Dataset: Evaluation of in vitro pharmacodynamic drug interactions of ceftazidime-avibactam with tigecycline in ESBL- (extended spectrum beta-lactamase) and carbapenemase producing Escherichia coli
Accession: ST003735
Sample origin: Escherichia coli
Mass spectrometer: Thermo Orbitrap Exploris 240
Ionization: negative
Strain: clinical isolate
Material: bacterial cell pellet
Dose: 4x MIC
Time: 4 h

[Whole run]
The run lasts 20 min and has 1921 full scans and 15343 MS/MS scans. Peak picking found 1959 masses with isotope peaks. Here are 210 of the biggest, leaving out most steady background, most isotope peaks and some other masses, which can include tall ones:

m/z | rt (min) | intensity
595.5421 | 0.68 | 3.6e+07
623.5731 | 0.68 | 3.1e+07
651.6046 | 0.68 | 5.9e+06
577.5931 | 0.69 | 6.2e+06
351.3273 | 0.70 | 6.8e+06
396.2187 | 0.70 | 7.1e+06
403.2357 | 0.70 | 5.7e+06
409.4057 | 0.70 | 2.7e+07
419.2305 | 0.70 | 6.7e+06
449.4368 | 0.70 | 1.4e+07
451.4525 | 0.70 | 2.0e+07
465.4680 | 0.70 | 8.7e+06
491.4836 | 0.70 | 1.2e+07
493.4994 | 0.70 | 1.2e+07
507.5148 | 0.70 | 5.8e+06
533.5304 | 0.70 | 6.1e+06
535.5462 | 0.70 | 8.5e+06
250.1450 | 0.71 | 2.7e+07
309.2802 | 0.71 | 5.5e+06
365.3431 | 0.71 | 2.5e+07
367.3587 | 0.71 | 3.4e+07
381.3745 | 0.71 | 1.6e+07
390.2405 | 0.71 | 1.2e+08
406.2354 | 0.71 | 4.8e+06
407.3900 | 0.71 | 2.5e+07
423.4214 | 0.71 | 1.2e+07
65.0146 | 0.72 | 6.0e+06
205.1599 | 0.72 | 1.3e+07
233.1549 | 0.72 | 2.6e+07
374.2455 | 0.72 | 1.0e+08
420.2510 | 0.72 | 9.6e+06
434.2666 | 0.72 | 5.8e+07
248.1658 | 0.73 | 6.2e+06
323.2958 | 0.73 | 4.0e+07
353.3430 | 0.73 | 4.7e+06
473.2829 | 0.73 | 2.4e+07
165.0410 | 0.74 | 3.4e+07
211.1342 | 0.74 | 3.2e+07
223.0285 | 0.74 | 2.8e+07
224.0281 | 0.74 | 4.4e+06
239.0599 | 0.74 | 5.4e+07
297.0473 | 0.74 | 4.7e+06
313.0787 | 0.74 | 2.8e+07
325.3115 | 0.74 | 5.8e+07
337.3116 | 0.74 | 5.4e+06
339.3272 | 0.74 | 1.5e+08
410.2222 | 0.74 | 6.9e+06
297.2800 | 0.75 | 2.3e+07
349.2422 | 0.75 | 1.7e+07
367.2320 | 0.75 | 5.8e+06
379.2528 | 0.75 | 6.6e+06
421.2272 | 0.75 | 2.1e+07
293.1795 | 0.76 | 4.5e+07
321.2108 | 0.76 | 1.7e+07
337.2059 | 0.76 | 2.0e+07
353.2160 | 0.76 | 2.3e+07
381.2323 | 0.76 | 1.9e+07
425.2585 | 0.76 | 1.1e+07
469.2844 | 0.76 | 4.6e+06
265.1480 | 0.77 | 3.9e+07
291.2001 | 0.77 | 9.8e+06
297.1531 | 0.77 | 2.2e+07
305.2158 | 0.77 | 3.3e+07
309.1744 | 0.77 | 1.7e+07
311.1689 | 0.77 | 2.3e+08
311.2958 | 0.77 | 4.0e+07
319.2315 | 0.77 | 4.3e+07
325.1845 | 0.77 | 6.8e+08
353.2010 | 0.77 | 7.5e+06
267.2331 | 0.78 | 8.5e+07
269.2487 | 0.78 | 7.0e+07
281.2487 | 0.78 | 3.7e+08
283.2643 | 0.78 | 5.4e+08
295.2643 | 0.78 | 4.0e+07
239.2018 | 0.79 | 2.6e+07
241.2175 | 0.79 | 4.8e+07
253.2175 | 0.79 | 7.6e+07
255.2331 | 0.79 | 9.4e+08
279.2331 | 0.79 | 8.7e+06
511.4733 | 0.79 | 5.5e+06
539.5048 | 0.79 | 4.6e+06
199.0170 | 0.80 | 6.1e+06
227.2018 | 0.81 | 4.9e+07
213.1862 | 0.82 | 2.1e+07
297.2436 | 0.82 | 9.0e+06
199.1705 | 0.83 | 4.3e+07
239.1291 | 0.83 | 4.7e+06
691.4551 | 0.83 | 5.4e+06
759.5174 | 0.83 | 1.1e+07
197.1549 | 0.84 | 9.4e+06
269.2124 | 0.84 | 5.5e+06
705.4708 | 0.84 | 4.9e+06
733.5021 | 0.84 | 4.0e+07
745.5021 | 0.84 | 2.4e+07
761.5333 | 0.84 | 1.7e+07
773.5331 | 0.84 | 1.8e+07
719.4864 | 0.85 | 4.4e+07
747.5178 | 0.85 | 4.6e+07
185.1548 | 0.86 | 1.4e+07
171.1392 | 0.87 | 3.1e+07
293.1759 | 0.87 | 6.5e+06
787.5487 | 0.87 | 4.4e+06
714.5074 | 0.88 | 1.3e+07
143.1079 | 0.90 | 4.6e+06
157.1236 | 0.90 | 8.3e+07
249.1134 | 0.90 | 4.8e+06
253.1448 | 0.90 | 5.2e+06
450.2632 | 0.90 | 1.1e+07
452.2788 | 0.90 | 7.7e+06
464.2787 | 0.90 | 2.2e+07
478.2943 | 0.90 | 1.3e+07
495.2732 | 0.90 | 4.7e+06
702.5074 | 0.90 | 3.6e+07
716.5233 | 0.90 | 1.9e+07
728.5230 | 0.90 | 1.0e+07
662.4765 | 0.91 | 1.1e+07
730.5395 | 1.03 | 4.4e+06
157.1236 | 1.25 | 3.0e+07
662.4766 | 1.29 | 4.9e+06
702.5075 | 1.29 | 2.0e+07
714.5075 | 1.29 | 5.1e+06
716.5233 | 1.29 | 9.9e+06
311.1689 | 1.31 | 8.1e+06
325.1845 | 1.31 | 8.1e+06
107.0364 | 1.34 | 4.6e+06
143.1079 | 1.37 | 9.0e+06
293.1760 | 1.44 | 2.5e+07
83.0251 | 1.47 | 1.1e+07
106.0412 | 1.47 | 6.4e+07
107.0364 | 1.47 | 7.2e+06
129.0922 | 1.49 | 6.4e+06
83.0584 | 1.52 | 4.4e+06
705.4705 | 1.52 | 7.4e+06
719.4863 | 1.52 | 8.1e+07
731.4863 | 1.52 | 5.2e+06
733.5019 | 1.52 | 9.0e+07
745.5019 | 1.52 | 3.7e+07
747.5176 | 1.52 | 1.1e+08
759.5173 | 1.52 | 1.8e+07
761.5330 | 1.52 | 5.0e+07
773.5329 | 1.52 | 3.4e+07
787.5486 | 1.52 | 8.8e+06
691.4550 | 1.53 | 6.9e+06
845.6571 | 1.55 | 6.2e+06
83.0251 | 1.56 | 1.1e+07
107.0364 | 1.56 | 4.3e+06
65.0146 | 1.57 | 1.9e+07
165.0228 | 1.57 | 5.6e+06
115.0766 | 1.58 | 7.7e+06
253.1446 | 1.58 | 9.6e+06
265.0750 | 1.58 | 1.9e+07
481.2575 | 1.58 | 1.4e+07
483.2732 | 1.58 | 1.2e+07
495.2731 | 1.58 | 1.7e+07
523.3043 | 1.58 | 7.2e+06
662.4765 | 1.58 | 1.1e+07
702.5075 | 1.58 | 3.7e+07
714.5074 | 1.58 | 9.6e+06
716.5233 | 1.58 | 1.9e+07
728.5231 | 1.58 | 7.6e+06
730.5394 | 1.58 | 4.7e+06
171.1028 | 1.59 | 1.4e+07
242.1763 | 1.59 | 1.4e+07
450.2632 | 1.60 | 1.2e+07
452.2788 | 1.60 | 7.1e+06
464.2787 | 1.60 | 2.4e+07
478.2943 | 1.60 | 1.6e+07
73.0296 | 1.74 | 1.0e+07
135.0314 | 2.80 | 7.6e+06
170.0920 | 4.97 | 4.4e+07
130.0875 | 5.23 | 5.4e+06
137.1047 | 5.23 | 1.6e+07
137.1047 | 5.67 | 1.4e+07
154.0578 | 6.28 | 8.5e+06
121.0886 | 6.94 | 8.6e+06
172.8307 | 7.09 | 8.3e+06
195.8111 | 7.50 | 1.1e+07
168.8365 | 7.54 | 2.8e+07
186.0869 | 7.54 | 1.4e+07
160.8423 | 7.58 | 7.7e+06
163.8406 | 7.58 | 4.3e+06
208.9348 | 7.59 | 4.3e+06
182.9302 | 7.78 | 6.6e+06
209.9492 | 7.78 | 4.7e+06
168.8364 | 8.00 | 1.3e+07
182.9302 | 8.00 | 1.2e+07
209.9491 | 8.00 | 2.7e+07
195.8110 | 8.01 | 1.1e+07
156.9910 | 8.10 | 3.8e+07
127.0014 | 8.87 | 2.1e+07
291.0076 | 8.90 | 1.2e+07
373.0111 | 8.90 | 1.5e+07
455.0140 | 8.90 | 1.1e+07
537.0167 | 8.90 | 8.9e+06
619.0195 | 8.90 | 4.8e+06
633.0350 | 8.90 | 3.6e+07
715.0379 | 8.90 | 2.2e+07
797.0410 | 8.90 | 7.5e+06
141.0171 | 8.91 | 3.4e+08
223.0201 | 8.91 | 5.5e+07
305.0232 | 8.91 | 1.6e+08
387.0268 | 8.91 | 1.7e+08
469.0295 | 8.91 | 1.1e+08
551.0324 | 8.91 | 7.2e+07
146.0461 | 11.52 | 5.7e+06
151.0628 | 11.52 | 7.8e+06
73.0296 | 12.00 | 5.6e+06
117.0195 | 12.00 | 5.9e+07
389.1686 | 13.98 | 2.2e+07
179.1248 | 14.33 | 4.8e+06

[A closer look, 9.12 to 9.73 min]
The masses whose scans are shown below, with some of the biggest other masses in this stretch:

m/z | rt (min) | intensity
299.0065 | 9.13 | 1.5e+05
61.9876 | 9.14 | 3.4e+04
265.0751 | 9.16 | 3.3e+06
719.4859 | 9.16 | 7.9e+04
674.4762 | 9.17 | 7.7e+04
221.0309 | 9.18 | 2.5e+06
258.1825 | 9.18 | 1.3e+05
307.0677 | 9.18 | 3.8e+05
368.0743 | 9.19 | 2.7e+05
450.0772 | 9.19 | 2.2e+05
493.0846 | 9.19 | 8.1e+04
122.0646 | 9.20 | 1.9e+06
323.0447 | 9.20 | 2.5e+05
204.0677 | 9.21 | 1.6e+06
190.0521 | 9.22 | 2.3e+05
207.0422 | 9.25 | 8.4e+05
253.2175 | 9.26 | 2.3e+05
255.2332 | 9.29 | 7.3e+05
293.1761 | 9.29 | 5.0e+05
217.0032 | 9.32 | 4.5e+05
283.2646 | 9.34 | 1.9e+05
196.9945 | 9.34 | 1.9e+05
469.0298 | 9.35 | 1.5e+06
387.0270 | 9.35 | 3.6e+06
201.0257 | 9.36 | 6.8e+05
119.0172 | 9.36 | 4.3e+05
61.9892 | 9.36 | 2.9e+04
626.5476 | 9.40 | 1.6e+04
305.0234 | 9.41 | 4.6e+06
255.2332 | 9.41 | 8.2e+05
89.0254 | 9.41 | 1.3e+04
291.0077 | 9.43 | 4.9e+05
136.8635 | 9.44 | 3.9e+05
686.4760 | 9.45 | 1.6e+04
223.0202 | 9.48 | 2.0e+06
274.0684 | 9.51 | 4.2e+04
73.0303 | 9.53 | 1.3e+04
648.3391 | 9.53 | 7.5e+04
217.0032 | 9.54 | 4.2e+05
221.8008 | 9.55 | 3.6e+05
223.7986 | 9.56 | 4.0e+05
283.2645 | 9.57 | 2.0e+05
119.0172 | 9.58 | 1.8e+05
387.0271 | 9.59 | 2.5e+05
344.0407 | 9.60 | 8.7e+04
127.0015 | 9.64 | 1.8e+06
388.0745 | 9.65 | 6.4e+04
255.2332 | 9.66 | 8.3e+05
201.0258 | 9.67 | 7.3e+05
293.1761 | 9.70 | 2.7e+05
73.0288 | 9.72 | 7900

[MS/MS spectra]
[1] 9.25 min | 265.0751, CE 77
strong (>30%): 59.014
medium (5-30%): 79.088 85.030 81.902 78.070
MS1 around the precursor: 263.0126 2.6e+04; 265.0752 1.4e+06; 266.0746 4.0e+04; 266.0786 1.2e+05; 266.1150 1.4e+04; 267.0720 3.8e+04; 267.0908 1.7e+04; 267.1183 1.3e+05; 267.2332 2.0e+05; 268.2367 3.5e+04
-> Tentative composition C10H17O6S-. Estimated probability 0.79.
Peaks: 59.014: C2H3O2-; 85.030: C4H5O2-

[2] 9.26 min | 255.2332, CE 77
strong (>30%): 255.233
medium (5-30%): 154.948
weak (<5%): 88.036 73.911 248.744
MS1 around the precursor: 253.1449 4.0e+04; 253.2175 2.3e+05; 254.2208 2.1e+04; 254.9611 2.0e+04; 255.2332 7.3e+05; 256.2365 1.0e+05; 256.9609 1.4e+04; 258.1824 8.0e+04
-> Ion formula C16H31O2-; adduct and structure open. May be an in-source fragment.

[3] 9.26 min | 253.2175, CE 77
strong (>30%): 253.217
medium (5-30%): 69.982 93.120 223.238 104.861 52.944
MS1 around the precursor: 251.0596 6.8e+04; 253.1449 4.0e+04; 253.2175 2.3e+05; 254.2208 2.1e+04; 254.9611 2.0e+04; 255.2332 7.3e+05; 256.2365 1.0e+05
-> Tentative composition C16H29O2-. May be an in-source fragment.

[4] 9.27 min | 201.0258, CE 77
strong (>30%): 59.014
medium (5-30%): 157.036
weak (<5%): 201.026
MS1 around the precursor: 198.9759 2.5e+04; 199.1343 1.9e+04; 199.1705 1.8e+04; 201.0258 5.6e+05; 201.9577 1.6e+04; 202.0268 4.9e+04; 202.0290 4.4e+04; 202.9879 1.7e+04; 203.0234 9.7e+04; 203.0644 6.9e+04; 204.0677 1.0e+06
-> Candidate ion formulas, none certain: C5H5N4O5- 0.19.

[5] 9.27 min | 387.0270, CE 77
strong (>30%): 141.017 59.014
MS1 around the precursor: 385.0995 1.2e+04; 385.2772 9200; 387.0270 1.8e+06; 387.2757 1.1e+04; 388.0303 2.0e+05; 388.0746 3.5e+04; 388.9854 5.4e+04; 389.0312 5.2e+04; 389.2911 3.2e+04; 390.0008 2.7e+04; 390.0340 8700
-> Reads as salt cluster ion (C10H15O10Na4-). Estimated probability 0.82.

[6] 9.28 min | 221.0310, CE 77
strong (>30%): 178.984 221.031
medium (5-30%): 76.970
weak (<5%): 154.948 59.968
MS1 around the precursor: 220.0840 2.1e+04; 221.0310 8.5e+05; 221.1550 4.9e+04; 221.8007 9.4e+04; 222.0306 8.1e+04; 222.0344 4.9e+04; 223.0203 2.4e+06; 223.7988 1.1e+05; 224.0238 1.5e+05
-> Reads as inorganic or metal-containing ion. Estimated probability 0.80.

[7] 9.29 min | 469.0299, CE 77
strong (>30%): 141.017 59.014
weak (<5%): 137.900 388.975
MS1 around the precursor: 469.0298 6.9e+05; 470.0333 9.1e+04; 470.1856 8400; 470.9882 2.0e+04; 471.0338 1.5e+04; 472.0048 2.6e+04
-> Reads as salt cluster ion (C12H18O12Na5-). A better scan would help confirm this. Estimated probability 0.71.

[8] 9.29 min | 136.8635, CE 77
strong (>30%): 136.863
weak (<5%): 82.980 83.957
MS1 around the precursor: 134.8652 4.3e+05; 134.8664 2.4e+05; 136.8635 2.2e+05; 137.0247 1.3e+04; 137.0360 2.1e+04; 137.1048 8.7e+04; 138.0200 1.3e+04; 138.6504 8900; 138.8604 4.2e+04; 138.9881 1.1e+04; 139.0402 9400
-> Reads as inorganic or metal-containing ion. A better scan would help confirm this. Estimated probability 0.78.

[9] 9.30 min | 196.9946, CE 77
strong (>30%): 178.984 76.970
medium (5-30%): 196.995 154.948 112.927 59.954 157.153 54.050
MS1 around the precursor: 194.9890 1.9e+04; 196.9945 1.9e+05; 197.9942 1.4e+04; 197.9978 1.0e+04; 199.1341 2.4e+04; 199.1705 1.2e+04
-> Reads as inorganic or metal-containing ion. A better scan would help confirm this. Estimated probability 0.78.

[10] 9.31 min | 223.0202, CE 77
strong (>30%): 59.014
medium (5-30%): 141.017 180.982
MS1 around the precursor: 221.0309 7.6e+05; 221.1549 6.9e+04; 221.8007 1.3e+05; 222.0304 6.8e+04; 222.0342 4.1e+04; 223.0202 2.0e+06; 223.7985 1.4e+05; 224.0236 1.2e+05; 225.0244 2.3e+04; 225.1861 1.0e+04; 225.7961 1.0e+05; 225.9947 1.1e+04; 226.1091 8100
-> Reads as salt cluster ion (C6H9O6Na2-). Estimated probability 0.97.

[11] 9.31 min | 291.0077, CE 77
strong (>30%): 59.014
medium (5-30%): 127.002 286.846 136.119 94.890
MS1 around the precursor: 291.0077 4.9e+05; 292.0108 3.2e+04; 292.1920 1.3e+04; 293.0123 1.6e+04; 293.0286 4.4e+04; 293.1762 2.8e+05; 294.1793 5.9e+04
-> Ion formula C7H14Cl2N2O4P-; adduct and structure open.

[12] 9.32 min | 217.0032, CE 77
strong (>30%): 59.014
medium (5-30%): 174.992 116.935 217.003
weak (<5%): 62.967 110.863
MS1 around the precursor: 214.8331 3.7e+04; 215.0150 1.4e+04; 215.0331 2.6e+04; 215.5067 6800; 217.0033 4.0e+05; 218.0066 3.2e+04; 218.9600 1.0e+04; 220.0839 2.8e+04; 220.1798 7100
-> Precursor loses C2H2O to 174.992. Candidate ion formulas, none certain: C4H11O6P2- 0.30.

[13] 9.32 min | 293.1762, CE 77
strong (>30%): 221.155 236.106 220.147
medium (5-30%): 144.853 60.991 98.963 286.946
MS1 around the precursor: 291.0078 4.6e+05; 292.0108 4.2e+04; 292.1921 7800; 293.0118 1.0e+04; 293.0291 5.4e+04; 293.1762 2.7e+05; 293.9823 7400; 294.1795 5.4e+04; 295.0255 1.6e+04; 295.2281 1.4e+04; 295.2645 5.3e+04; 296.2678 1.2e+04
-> Candidate ion formulas, none certain: C17H25O4- 0.80.

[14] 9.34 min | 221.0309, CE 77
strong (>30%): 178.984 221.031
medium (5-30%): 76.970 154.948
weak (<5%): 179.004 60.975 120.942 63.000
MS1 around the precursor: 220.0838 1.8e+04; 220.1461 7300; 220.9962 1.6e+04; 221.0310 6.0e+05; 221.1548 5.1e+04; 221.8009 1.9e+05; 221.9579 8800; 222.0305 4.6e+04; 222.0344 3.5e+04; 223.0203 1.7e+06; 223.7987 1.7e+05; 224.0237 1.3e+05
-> Reads as inorganic or metal-containing ion. Estimated probability 0.80.

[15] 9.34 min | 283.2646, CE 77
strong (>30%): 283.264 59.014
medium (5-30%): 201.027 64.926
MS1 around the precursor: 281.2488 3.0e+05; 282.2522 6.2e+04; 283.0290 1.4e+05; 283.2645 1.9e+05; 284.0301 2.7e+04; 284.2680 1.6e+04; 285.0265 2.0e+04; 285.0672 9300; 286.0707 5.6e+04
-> Ion C18H35O2-, likely [M-H]- of C18H36O2; structure open. Estimated probability 0.77.
Candidates for C18H36O2 [M-H]-, with the chance of each: 0.35 Palmityl acetate, CCCCCCCCCCCCCCCCOC(C)=O; 0.65 other
Peaks: 59.014: C2H3O2-; 283.264: precursor

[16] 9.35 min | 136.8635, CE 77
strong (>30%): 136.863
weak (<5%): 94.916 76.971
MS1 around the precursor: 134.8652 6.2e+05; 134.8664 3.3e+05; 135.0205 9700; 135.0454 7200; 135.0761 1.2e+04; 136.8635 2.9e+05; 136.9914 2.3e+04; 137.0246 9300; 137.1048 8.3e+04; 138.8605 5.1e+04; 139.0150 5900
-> Reads as inorganic or metal-containing ion. A better scan would help confirm this. Estimated probability 0.78.

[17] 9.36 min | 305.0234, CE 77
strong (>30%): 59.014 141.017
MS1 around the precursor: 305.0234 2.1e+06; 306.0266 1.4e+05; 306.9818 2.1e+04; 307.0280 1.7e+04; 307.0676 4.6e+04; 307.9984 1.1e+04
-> Reads as salt cluster ion (C8H12O8Na3-). A better scan would help confirm this. Estimated probability 0.95.

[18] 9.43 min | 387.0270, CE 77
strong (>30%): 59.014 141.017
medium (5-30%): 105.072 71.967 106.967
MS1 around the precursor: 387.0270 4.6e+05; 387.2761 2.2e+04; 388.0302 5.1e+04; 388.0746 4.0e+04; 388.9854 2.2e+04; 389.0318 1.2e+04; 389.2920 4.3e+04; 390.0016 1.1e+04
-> Reads as salt cluster ion (C10H15O10Na4-). A better scan would help confirm this. Estimated probability 0.83.

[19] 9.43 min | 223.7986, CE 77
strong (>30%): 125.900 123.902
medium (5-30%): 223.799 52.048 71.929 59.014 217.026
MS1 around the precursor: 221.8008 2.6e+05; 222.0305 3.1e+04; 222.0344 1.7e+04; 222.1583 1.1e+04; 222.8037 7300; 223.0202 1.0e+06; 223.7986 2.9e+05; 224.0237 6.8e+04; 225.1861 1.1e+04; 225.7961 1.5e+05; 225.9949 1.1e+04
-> Reads as inorganic or metal-containing ion. A better scan would help confirm this. Estimated probability 0.78.

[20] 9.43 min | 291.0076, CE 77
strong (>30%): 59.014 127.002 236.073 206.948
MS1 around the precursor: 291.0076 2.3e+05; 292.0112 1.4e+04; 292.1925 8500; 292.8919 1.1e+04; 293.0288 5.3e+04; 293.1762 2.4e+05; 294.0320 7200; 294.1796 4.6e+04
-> Tentative composition C7H14Cl2N2O4P-.

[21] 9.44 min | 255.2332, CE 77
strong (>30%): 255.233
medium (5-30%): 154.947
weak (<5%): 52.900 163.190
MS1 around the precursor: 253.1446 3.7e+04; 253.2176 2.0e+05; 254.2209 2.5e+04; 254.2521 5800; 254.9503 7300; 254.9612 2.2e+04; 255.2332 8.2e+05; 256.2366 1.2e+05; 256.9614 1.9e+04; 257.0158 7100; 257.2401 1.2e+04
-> Ion formula C16H31O2-; adduct and structure open. May be an in-source fragment.

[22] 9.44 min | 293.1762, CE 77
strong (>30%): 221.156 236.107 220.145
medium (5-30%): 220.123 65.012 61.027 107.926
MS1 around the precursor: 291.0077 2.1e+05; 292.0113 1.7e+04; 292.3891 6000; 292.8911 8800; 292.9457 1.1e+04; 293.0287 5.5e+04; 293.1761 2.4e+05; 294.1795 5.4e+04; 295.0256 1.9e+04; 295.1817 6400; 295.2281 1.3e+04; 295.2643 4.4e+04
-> Ion formula C17H25O4-; adduct and structure open. A better scan would help confirm this.

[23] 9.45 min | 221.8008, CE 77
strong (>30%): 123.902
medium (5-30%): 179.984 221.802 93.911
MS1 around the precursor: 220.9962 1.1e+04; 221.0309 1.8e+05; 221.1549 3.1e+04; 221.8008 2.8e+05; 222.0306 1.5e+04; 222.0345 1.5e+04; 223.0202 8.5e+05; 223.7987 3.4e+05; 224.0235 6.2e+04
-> Reads as inorganic or metal-containing ion. A better scan would help confirm this. Estimated probability 0.78.

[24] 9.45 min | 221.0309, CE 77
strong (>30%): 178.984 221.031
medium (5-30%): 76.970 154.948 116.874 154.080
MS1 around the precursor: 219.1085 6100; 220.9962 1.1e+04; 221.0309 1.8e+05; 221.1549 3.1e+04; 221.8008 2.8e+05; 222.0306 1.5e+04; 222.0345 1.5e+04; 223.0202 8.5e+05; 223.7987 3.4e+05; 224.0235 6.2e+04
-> Reads as inorganic or metal-containing ion. Estimated probability 0.80.

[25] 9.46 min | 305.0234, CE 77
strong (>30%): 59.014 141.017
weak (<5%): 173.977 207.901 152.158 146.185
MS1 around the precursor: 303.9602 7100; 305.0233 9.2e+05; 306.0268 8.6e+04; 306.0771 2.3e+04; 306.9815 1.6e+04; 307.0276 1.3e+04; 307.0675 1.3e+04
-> Reads as salt cluster ion (C8H12O8Na3-). A better scan would help confirm this. Estimated probability 0.95.

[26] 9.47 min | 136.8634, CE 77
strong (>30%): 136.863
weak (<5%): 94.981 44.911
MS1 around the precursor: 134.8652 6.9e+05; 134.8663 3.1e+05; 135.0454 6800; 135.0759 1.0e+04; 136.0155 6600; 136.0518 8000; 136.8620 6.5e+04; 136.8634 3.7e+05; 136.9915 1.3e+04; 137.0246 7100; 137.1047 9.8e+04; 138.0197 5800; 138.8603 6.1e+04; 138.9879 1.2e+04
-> Reads as inorganic or metal-containing ion. A better scan would help confirm this. Estimated probability 0.78.

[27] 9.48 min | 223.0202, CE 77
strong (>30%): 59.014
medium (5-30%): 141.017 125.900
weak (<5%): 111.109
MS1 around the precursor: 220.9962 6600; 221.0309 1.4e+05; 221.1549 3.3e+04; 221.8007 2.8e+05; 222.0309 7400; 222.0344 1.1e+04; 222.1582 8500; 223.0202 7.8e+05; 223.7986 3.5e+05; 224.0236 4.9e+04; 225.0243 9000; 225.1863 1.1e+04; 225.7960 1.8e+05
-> Reads as salt cluster ion (C6H9O6Na2-). A better scan would help confirm this. Estimated probability 0.95.

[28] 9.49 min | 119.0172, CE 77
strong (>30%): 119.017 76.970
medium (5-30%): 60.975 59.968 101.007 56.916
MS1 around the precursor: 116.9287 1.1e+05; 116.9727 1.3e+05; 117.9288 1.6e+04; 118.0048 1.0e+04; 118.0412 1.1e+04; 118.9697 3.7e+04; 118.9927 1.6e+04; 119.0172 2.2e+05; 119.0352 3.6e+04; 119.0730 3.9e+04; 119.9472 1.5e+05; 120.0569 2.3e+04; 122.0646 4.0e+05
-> Tentative composition C4H7O2S-. Estimated probability 0.51. Class: Sulfonyls.
Peaks: 60.975: CHOS- (loss of C3H6O); 76.970: CHO2S- (loss of C3H6); 101.007: C4H5OS- (loss of H2O); 119.017: precursor

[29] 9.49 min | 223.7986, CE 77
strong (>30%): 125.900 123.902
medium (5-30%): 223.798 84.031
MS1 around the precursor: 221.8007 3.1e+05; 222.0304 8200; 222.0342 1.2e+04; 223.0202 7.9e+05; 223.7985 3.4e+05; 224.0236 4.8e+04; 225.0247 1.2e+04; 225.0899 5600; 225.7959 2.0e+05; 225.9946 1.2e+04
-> Reads as inorganic or metal-containing ion. A better scan would help confirm this. Estimated probability 0.78.

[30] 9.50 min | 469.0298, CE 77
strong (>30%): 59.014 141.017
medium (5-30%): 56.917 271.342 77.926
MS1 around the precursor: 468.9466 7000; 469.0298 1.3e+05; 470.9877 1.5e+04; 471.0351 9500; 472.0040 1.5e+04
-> Reads as salt cluster ion (C12H18O12Na5-). A better scan would help confirm this. Estimated probability 0.71.

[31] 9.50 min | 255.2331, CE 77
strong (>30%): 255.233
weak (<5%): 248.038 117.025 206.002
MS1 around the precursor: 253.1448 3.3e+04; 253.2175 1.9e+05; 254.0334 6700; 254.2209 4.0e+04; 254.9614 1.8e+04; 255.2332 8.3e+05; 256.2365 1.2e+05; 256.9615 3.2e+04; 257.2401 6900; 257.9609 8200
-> Ion formula C16H31O2-; adduct and structure open. May be an in-source fragment.

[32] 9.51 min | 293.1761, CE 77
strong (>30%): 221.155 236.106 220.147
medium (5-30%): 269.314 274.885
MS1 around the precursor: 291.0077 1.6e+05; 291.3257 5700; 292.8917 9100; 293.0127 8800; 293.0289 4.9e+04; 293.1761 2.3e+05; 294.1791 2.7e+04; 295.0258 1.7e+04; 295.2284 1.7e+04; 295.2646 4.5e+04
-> Candidate ion formulas, none certain: C17H25O4- 0.87.

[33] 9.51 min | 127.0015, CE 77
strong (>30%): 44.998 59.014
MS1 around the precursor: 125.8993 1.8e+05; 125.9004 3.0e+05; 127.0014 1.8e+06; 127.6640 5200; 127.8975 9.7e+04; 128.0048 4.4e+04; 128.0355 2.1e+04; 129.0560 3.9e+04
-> Reads as salt cluster ion (C3H4O4Na-). A better scan would help confirm this. Estimated probability 0.95.

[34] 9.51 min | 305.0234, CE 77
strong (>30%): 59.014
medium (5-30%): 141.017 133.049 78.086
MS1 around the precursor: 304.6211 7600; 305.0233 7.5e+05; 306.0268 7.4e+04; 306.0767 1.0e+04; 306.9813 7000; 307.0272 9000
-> Reads as salt cluster ion (C8H12O8Na3-). A better scan would help confirm this. Estimated probability 0.95.

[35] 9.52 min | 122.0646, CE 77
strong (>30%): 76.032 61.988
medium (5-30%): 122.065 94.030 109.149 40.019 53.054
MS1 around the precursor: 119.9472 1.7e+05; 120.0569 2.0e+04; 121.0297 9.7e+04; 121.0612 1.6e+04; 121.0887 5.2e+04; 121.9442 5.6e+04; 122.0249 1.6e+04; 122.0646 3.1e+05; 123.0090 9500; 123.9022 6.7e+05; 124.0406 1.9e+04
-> Unknown.

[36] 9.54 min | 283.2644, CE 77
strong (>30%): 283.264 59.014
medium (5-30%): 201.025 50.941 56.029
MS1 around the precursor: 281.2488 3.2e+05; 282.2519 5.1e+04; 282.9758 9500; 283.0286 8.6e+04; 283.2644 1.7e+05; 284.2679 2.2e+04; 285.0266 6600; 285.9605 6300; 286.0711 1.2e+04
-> Ion C18H35O2-, likely [M-H]- of C18H36O2; structure open.

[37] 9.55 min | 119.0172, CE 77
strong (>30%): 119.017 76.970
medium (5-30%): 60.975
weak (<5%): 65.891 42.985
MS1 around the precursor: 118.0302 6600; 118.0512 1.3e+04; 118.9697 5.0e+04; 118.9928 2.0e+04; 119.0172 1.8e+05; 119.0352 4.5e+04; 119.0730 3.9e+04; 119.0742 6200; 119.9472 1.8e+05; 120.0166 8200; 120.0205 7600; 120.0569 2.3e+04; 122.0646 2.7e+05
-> Ion C4H7O2S-, likely [M-H]- of C4H8O2S; structure open. Estimated probability 0.70.
Peaks: 60.975: CHOS- (loss of C3H6O); 76.970: CHO2S- (loss of C3H6); 119.017: precursor

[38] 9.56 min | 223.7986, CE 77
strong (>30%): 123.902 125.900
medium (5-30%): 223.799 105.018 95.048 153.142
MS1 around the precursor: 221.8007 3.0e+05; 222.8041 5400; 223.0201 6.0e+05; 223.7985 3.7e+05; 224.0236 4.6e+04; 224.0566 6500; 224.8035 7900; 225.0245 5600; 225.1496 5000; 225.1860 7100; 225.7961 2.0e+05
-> Reads as inorganic or metal-containing ion. Estimated probability 0.65.

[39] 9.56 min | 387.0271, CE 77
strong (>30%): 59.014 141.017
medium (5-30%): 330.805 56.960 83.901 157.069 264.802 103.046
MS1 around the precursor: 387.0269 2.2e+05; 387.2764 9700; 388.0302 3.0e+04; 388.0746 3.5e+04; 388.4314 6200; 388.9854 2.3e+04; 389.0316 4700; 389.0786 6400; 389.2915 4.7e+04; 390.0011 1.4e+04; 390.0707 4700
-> Reads as salt cluster ion (C10H15O10Na4-). A better scan would help confirm this. Estimated probability 0.82.

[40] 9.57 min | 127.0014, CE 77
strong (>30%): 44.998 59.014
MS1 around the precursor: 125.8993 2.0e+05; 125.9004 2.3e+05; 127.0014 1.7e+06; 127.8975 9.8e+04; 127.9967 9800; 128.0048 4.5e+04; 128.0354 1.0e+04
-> Reads as salt cluster ion (C3H4O4Na-). Estimated probability 0.97.

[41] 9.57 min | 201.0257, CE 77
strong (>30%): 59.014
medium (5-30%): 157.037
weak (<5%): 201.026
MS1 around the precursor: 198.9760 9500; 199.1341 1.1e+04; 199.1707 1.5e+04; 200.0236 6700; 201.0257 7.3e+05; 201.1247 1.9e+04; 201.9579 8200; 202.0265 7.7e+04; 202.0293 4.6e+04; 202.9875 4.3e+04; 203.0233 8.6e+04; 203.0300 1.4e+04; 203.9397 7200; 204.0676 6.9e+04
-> Candidate ion formulas, none certain: C5H13O4S2- 0.11.

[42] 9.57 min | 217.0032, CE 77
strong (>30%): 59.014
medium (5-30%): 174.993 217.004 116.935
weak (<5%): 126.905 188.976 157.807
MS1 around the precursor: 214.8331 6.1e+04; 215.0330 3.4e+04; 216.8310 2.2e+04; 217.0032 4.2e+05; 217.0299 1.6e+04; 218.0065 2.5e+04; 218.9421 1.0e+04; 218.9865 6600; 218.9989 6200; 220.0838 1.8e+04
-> Precursor loses C2H2O to 174.993. Candidate ion formulas, none certain: C4H11O6P2- 0.26; C5H5N4O4S- 0.10.

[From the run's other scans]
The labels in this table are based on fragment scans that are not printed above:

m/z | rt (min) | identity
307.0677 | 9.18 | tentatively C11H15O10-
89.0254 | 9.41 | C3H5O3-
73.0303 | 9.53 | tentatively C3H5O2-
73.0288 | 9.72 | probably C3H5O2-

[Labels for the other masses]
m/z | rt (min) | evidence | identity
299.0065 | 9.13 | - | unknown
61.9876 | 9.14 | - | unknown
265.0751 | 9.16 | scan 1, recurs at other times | tentatively C10H17O6S- (perhaps background, or a peak's tail)
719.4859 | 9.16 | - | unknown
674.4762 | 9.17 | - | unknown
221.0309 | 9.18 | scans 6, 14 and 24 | probably an inorganic or metal-containing ion
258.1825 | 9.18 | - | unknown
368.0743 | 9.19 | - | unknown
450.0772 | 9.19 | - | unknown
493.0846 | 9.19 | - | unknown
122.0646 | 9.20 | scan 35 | unknown
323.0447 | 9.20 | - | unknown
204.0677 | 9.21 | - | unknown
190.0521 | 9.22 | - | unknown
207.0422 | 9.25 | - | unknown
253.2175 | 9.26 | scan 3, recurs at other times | tentatively C16H29O2- (perhaps background, or a peak's tail)
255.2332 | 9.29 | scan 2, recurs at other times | probably C16H31O2- (perhaps background, or a peak's tail)
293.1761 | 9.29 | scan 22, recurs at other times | probably C17H25O4- (perhaps background, or a peak's tail)
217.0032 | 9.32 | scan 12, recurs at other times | unknown (perhaps background, or a peak's tail)
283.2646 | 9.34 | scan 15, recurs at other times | probably C18H36O2 [M-H]- (perhaps background, or a peak's tail)
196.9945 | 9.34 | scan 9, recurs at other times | probably an inorganic or metal-containing ion (perhaps background, or a peak's tail)
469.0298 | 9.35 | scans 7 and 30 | probably a salt cluster ion
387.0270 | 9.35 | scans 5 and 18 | probably a salt cluster ion
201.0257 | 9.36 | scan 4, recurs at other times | unknown (perhaps background, or a peak's tail)
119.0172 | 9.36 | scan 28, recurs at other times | tentatively C4H7O2S- (perhaps background, or a peak's tail)
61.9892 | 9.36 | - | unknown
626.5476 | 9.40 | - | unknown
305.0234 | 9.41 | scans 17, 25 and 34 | probably a salt cluster ion
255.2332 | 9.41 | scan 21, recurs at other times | probably C16H31O2- (perhaps background, or a peak's tail)
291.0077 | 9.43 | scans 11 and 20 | probably C7H14Cl2N2O4P-
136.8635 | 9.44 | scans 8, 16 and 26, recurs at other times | probably an inorganic or metal-containing ion (perhaps background, or a peak's tail)
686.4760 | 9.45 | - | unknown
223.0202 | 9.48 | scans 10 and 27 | probably a salt cluster ion
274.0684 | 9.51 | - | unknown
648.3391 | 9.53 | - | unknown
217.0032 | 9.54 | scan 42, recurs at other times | unknown (perhaps background, or a peak's tail)
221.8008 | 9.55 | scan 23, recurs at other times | probably an inorganic or metal-containing ion (perhaps background, or a peak's tail)
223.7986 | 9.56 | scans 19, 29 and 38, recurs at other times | probably an inorganic or metal-containing ion (perhaps background, or a peak's tail)
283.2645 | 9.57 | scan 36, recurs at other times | probably C18H36O2 [M-H]- (perhaps background, or a peak's tail)
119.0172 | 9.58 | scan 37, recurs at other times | probably C4H8O2S [M-H]- (perhaps background, or a peak's tail)
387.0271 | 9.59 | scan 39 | probably a salt cluster ion
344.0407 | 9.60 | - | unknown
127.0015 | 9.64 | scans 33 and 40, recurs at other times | probably a salt cluster ion (perhaps background, or a peak's tail)
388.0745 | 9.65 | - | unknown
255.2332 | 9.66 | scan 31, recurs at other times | probably C16H31O2- (perhaps background, or a peak's tail)
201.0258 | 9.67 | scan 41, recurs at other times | unknown (perhaps background, or a peak's tail)
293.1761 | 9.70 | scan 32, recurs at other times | unknown (perhaps background, or a peak's tail)